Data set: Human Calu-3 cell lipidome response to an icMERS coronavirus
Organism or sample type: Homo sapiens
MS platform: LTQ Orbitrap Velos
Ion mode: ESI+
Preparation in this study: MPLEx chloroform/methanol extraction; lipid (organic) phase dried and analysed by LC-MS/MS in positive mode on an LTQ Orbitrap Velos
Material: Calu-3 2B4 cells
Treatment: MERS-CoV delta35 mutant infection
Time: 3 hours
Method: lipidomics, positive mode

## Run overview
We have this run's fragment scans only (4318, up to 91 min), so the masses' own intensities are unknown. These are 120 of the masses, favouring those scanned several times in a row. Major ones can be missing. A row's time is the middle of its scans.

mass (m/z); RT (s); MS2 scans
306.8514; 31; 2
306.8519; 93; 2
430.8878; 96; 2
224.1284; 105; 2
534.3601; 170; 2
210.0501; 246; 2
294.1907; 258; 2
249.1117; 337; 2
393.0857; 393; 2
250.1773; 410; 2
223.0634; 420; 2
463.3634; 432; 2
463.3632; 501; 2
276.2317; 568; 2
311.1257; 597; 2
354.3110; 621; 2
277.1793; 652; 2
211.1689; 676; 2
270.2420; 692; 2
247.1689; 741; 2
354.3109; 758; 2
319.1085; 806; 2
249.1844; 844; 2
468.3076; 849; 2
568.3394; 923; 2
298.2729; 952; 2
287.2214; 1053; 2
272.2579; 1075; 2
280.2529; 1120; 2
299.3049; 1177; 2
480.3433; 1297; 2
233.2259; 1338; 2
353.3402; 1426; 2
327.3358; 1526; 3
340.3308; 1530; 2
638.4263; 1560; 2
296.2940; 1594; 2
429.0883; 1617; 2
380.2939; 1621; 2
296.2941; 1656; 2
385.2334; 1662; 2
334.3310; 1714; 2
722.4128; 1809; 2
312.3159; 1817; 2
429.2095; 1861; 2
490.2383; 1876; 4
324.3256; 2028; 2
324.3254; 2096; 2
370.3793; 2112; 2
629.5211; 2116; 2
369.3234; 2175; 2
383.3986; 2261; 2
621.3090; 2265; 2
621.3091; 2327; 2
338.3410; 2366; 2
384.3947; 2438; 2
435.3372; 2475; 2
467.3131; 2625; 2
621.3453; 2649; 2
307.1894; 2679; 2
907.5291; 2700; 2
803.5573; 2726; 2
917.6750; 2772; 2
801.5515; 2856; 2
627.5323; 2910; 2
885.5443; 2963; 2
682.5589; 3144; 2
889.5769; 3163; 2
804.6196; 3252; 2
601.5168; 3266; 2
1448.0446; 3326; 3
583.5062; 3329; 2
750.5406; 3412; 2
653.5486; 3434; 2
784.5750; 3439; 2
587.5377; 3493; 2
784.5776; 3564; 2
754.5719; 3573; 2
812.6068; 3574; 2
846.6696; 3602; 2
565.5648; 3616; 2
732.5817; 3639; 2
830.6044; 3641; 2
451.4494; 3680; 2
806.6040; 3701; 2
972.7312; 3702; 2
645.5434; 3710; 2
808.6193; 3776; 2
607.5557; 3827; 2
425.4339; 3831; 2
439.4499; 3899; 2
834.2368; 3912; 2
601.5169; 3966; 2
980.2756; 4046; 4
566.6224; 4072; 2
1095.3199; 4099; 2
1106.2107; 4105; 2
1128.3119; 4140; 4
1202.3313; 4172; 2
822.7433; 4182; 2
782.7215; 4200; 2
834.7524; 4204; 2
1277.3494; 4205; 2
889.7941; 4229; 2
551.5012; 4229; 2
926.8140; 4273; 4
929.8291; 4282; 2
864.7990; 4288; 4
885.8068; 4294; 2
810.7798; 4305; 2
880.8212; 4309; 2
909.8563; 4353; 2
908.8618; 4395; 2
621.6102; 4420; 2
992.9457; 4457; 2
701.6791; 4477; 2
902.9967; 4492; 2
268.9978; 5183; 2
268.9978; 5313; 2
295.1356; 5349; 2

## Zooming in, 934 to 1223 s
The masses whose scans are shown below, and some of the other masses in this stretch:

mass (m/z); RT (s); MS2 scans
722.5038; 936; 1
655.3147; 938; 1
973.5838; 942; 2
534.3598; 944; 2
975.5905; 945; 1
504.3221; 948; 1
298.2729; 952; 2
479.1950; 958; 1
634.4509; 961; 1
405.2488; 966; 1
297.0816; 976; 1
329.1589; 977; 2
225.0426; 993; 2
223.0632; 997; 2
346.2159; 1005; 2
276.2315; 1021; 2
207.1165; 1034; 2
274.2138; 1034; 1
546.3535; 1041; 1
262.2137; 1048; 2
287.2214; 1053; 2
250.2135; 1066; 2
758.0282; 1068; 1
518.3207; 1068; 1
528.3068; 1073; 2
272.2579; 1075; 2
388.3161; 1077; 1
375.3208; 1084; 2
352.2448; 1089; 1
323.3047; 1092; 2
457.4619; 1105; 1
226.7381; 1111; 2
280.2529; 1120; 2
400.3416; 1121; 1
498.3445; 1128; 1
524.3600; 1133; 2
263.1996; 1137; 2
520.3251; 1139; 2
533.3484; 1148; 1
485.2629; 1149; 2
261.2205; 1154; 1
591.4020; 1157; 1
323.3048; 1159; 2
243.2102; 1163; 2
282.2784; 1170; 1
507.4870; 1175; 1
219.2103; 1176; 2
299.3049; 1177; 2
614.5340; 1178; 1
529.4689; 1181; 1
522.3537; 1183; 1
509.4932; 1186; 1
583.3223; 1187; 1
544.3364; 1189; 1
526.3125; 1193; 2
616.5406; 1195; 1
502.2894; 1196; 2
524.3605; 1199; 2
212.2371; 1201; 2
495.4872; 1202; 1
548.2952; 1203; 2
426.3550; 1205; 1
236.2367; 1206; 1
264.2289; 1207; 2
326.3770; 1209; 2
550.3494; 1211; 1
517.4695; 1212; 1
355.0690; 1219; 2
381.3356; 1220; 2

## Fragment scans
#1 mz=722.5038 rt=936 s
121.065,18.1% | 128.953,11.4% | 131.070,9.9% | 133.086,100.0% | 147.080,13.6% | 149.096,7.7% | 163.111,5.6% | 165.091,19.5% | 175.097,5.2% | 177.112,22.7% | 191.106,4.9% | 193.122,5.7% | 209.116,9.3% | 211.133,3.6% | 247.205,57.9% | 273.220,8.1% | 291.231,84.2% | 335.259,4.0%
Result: [M+NH4]+ of C37H68O12; a weak lead is CCCCCCCCCc1ccc(OCCOCCOCCOCCOCCOCCOCCOCCOCCOCCOCCO)cc1 or something close to it. Estimated probability 0.53. Class: Phenol ethers.
Candidates for C37H68O12 [M+NH4]+, with the chance of each: 0.39 CCCCCCCCCc1ccc(OCCOCCOCCOCCOCCOCCOCCOCCOCCOCCOCCO)cc1; 0.05 CCCCCCC(C)(C)c1ccc(OCCOCCOCCOCCOCCOCCOCCOCCOCCOCCOCCO)cc1; 0.05 CCC(C)CCC(CC)c1ccc(OCCOCCOCCOCCOCCOCCOCCOCCOCCOCCOCCO)cc1; 0.04 CCCCCC(C)(CC)c1ccc(OCCOCCOCCOCCOCCOCCOCCOCCOCCOCCOCCO)cc1; 0.47 something else
Fragment ions: 121.065: C8H9O+; 131.070: C6H11O3+; 133.086: C6H13O3+; 147.080: C10H11O+; 149.096: C10H13O+; 163.111: C11H15O+; 165.091: C10H13O2+; 175.097: C8H15O4+; 177.112: C8H17O4+; 191.106: C12H15O2+; 193.122: C12H17O2+; 209.116: C12H17O3+; 247.205: C17H27O+; 273.220: C19H29O+; 291.231: C19H31O2+

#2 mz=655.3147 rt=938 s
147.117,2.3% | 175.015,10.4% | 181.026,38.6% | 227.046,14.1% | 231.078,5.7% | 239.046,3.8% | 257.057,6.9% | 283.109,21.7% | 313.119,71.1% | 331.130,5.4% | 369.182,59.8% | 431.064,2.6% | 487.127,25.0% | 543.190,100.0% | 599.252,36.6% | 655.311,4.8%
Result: Losses from the precursor: C4H8 to 599.252. Tentative formulas, best first: C40H44N2NaO5+ 0.19. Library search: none.

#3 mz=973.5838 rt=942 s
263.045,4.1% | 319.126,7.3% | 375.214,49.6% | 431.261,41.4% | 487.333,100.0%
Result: Best ion formula, uncertain: C58H87O8P2+. A better scan would help confirm this. Estimated probability 0.82.

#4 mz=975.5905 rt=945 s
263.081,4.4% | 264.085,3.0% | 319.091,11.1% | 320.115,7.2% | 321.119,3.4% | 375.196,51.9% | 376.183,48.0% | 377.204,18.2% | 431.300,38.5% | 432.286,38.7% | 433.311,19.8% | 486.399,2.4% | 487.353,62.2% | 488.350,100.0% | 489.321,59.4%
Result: Best ion formula, uncertain: C58H87O8P2+. The selected precursor is its M+2 isotope peak. Estimated probability 0.76.

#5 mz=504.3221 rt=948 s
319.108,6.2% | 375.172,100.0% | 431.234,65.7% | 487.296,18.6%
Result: Best ion formula, uncertain: C29H47NO4P+. Estimated probability 0.59.
Candidates for C29H43O4P [M+NH4]+, with the chance of each: 0.47 CC(C)(C)c1cc2c(c(C(C)(C)C)c1)OP(=O)(O)Oc1c(cc(C(C)(C)C)cc1C(C)(C)C)C2; 0.53 something else
Fragment ions: 319.108: C17H20O4P+ (C12H27N lost); 375.172: C21H28O4P+ (C8H19N lost); 431.234: C25H36O4P+ (C4H11N lost); 487.296: C29H44O4P+ (NH3 lost)

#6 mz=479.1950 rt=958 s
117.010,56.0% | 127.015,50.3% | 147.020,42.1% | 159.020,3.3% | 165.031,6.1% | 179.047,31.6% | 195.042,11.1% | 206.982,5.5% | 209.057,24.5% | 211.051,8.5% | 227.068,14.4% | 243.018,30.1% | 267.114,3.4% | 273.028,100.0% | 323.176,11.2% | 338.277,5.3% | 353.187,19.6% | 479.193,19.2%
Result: Likely formula C21H36O8P2 ([M+H]+, ion C21H37O8P2+). Estimated probability 0.81.
Candidates for C21H36O8P2 [M+H]+, with the chance of each: 0.13 COP(=O)(OC)OCC1(CO)COP(Oc2ccc(C(C)(C)C)cc2C(C)(C)C)OC1 (in silico); 0.87 something else
Fragment ions: 127.015: C2H8O4P+; 147.020: C5H8O3P+; 165.031: C5H10O4P+; 179.047: C6H12O4P+; 195.042: C6H12O5P+; 206.982: C2H9O7P2+; 209.057: C7H14O5P+; 211.051: C10H12O3P+; 243.018: C6H13O6P2+; 273.028: C7H15O7P2+; 323.176: C18H28O3P+ (C3H9O5P lost); 353.187: C19H30O4P+ (C2H7O4P lost); 479.193: precursor

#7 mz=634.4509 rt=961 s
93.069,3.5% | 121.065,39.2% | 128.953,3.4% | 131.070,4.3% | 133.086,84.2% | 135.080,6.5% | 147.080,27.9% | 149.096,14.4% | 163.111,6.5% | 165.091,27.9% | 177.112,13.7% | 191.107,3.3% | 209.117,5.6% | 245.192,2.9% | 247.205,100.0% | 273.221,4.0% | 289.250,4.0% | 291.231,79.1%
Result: [M+NH4]+ of C33H60O10; best candidate, uncertain: Nonoxynol-9, CCCCCCCCCc1ccc(OCCOCCOCCOCCOCCOCCOCCOCCOCCO)cc1. Estimated probability 0.51. Class: Phenol ethers.
Candidates for C33H60O10 [M+NH4]+, with the chance of each: 0.51 Nonoxynol-9, CCCCCCCCCc1ccc(OCCOCCOCCOCCOCCOCCOCCOCCOCCO)cc1; 0.07 CCC(C)CCC(CC)c1ccc(OCCOCCOCCOCCOCCOCCOCCOCCOCCO)cc1; 0.06 CCC(C)CC(C)(CC)c1ccc(OCCOCCOCCOCCOCCOCCOCCOCCOCCO)cc1; 0.05 CCCCCCC(C)(C)c1ccc(OCCOCCOCCOCCOCCOCCOCCOCCOCCO)cc1; 0.31 something else
Fragment ions: 121.065: C8H9O+; 131.070: C6H11O3+; 133.086: C6H13O3+; 135.080: C9H11O+; 147.080: C10H11O+; 149.096: C10H13O+; 163.111: C11H15O+; 165.091: C10H13O2+; 177.112: C8H17O4+; 209.117: C12H17O3+; 247.205: C17H27O+; 273.221: C19H29O+; 291.231: C19H31O2+

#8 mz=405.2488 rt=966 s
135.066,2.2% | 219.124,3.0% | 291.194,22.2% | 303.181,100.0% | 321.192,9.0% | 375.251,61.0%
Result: Tentative formulas, best first: C21H33N4O4+ 0.40. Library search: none.

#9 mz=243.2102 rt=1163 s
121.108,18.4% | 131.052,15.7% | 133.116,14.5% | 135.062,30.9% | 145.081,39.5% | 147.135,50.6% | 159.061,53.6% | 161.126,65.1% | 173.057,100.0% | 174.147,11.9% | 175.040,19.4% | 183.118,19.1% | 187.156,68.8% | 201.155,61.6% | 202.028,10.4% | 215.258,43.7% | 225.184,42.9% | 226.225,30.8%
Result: Ion formula C18H27+; adduct and structure open. A better scan would help confirm this. Much of the strong signal is not assigned to this ion.

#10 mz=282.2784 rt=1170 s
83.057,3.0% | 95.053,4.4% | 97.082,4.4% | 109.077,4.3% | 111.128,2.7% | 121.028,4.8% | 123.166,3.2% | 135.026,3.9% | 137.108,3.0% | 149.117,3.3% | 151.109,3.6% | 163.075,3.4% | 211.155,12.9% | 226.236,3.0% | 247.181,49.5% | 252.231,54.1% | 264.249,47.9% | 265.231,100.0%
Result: Best ion formula, uncertain: C18H36NO+.

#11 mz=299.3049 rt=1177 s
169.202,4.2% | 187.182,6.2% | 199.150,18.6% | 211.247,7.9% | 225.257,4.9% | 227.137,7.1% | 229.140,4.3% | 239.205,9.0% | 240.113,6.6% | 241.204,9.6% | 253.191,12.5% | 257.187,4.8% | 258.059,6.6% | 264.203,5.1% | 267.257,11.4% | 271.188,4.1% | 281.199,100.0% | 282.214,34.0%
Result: Best ion formula, uncertain: C18H39N2O+. A better scan would help confirm this.

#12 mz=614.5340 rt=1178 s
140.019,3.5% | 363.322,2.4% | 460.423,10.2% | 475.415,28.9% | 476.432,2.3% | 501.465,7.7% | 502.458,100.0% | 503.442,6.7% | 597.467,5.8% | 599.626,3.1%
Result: Best ion formula, uncertain: C36H72NO6+. A better scan would help confirm this. Estimated probability 0.70.
Fragment ions: 501.465: C34H61O2+

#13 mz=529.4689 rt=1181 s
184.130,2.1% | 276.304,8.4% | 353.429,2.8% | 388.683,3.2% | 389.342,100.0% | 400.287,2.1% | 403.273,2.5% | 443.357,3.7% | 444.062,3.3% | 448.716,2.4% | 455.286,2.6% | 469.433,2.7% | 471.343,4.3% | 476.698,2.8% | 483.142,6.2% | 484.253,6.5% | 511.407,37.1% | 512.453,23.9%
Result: Best ion formula, uncertain: C32H62N2NaO2+. Another ion of the same compound would help confirm this. Estimated probability 0.89.
Fragment ions: 389.342: C26H45O2+

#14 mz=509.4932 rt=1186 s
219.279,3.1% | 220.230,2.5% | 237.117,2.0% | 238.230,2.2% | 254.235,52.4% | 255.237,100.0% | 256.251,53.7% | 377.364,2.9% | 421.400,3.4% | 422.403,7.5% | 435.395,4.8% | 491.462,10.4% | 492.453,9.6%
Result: Best ion formula, uncertain: C32H63N2O2+. The selected precursor is its M+2 isotope peak.

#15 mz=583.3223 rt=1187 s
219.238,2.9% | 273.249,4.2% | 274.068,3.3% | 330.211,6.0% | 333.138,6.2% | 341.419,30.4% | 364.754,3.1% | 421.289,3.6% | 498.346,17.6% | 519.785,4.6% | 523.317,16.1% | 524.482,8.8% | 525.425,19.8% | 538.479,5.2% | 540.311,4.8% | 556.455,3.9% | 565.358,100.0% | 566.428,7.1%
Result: Best ion formula, uncertain: C32H48NaO8+. A better scan would help confirm this. Much of the strong signal is not assigned to this ion.

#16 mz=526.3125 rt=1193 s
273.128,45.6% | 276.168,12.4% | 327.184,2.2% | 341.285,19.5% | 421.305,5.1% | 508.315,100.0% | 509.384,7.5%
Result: Best ion formula, uncertain: C24H49NO9P+. A better scan would help confirm this. Much of the strong signal is not assigned to this ion.

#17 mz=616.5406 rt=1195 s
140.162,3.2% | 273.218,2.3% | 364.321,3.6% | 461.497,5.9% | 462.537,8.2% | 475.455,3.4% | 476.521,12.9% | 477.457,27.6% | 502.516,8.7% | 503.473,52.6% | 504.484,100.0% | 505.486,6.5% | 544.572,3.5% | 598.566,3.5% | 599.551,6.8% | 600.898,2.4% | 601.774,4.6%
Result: Reads as inorganic or metal-containing ion. A better scan would help confirm this. Estimated probability 0.78.

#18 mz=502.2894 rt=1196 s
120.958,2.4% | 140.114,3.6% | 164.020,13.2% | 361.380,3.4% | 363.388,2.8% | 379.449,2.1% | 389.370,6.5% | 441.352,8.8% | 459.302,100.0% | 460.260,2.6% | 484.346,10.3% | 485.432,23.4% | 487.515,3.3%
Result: Ion formula C23H46NNaO7P+; adduct and structure open. A better scan would help confirm this. Much of the strong signal is not assigned to this ion.

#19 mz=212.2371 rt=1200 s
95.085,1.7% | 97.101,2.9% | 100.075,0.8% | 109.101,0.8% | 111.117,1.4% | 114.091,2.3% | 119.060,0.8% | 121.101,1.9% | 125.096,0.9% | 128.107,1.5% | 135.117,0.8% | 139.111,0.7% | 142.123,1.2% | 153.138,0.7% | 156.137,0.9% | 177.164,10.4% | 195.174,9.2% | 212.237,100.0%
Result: By mass alone: 111.117 C8H15+, 97.101 C7H13+. Formula: undetermined. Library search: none.

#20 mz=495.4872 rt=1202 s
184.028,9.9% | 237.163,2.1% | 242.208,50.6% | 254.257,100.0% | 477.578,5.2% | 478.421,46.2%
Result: Best ion formula, uncertain: C31H63N2O2+. A better scan would help confirm this. Much of the strong signal is not assigned to this ion.

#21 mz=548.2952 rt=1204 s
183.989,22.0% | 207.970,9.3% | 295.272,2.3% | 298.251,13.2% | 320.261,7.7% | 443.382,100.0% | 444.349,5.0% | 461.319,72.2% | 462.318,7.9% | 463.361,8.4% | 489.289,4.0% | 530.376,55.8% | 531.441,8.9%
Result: Ion formula C24H48NNaO9P+; adduct and structure open. A better scan would help confirm this. Much of the strong signal is not assigned to this ion.

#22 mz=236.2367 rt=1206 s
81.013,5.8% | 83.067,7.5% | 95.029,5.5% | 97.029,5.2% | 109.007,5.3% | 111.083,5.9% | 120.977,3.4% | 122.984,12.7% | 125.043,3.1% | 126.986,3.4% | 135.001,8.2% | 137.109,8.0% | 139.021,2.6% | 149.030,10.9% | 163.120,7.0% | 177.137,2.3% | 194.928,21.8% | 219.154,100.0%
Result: Best ion formula, uncertain: C16H30N+. Another ion of the same compound would help confirm this. Much of the strong signal is not assigned to this ion.

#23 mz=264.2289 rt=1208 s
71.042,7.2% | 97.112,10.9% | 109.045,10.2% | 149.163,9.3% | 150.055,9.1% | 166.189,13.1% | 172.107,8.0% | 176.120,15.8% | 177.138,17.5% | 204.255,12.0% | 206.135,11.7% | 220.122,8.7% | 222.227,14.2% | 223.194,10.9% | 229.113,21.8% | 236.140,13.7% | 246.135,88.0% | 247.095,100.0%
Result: Best ion formula, uncertain: C15H31NNaO+. Another ion of the same compound would help confirm this.

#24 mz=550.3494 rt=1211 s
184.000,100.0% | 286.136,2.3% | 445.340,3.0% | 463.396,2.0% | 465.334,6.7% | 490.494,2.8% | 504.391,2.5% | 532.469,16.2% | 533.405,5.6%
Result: Best ion formula, uncertain: C27H53NO8P+. Estimated probability 0.56.
Fragment ions: 184.000: C3H7NO6P+; 465.334: C24H50O6P+ (C3H3NO2 lost)

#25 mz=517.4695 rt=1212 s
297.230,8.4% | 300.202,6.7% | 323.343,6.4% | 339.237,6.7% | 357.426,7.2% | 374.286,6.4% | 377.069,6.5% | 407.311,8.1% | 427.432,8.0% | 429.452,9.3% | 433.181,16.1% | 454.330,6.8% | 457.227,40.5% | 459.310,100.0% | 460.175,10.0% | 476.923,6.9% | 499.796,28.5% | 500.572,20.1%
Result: Best ion formula, uncertain: C31H62N2NaO2+. Another ion of the same compound would help confirm this. Much of the strong signal is not assigned to this ion.

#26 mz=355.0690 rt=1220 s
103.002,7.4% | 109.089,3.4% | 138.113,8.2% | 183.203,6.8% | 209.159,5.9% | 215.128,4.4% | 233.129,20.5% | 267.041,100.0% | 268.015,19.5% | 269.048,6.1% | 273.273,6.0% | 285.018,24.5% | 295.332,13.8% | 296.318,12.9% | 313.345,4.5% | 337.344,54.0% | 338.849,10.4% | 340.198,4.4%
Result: Reads as siloxane background ion. A better scan would help confirm this. Estimated probability 0.93.

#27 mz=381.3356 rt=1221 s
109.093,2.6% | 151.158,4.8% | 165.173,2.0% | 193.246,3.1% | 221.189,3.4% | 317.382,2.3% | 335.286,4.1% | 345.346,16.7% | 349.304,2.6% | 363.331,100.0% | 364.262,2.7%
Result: Ion formula C24H45O3+; adduct and structure open. A better scan would help confirm this. Much of the strong signal is not assigned to this ion.

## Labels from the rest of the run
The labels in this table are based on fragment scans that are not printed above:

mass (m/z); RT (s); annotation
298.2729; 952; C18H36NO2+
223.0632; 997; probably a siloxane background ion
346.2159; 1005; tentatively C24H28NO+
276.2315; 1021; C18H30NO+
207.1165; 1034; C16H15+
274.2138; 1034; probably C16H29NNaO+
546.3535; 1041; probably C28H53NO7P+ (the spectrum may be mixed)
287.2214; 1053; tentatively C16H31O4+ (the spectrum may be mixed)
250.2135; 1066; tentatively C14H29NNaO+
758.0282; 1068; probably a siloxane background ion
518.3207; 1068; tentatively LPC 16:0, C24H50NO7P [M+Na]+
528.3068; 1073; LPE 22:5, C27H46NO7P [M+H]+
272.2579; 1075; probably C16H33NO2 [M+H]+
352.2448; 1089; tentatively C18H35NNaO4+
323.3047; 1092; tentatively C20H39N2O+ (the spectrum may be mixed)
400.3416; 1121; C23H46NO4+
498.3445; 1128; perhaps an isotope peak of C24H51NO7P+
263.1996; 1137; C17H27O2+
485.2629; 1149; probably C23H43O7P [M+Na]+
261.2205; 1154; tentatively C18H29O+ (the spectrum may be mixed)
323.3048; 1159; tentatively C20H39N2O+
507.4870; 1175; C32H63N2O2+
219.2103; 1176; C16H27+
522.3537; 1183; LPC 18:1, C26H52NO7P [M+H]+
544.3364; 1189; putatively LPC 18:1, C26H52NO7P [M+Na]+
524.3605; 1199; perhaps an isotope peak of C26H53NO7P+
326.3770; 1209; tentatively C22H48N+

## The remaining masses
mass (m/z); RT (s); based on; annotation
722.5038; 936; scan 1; tentatively CCCCCCCCCc1ccc(OCCOCCOCCOCCOCCOCCOCCOCCOCCOCCOCCO)cc1 or an isomer, C37H68O12 [M+NH4]+, usually a lab contaminant
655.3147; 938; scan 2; unknown
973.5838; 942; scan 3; tentatively C58H87O8P2+
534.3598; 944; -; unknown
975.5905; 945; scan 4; perhaps an isotope peak of C58H87O8P2+
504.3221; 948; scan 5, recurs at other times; tentatively C29H47NO4P+ (perhaps background, or a peak's tail)
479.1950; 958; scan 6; probably C21H36O8P2 [M+H]+
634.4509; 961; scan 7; tentatively Nonoxynol-9, C33H60O10 [M+NH4]+, usually a lab contaminant
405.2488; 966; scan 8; unknown
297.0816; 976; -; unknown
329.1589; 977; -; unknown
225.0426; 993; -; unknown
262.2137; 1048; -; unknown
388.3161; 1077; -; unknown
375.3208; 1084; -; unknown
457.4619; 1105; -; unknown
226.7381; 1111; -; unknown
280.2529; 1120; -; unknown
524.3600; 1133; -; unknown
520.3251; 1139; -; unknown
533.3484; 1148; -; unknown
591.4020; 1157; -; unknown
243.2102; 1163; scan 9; probably C18H27+ (the spectrum may be mixed)
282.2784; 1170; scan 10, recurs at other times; tentatively C18H36NO+ (perhaps background, or a peak's tail)
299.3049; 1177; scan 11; tentatively C18H39N2O+
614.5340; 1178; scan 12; tentatively C36H72NO6+
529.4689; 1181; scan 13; tentatively C32H62N2NaO2+
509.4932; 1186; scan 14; perhaps an isotope peak of C32H63N2O2+
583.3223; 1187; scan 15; tentatively C32H48NaO8+ (the spectrum may be mixed)
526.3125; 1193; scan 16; tentatively C24H49NO9P+ (the spectrum may be mixed)
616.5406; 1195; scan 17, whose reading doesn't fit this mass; unknown
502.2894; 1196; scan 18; probably C23H46NNaO7P+ (the spectrum may be mixed)
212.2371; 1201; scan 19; unknown
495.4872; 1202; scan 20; tentatively C31H63N2O2+ (the spectrum may be mixed)
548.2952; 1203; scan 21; probably C24H48NNaO9P+ (the spectrum may be mixed)
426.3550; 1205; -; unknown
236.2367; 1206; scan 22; tentatively C16H30N+ (the spectrum may be mixed)
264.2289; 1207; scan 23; tentatively C15H31NNaO+
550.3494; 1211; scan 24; tentatively C27H53NO8P+
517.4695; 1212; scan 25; tentatively C31H62N2NaO2+ (the spectrum may be mixed)
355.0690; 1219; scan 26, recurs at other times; probably a siloxane background ion (perhaps background, or a peak's tail)
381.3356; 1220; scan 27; probably C24H45O3+ (the spectrum may be mixed)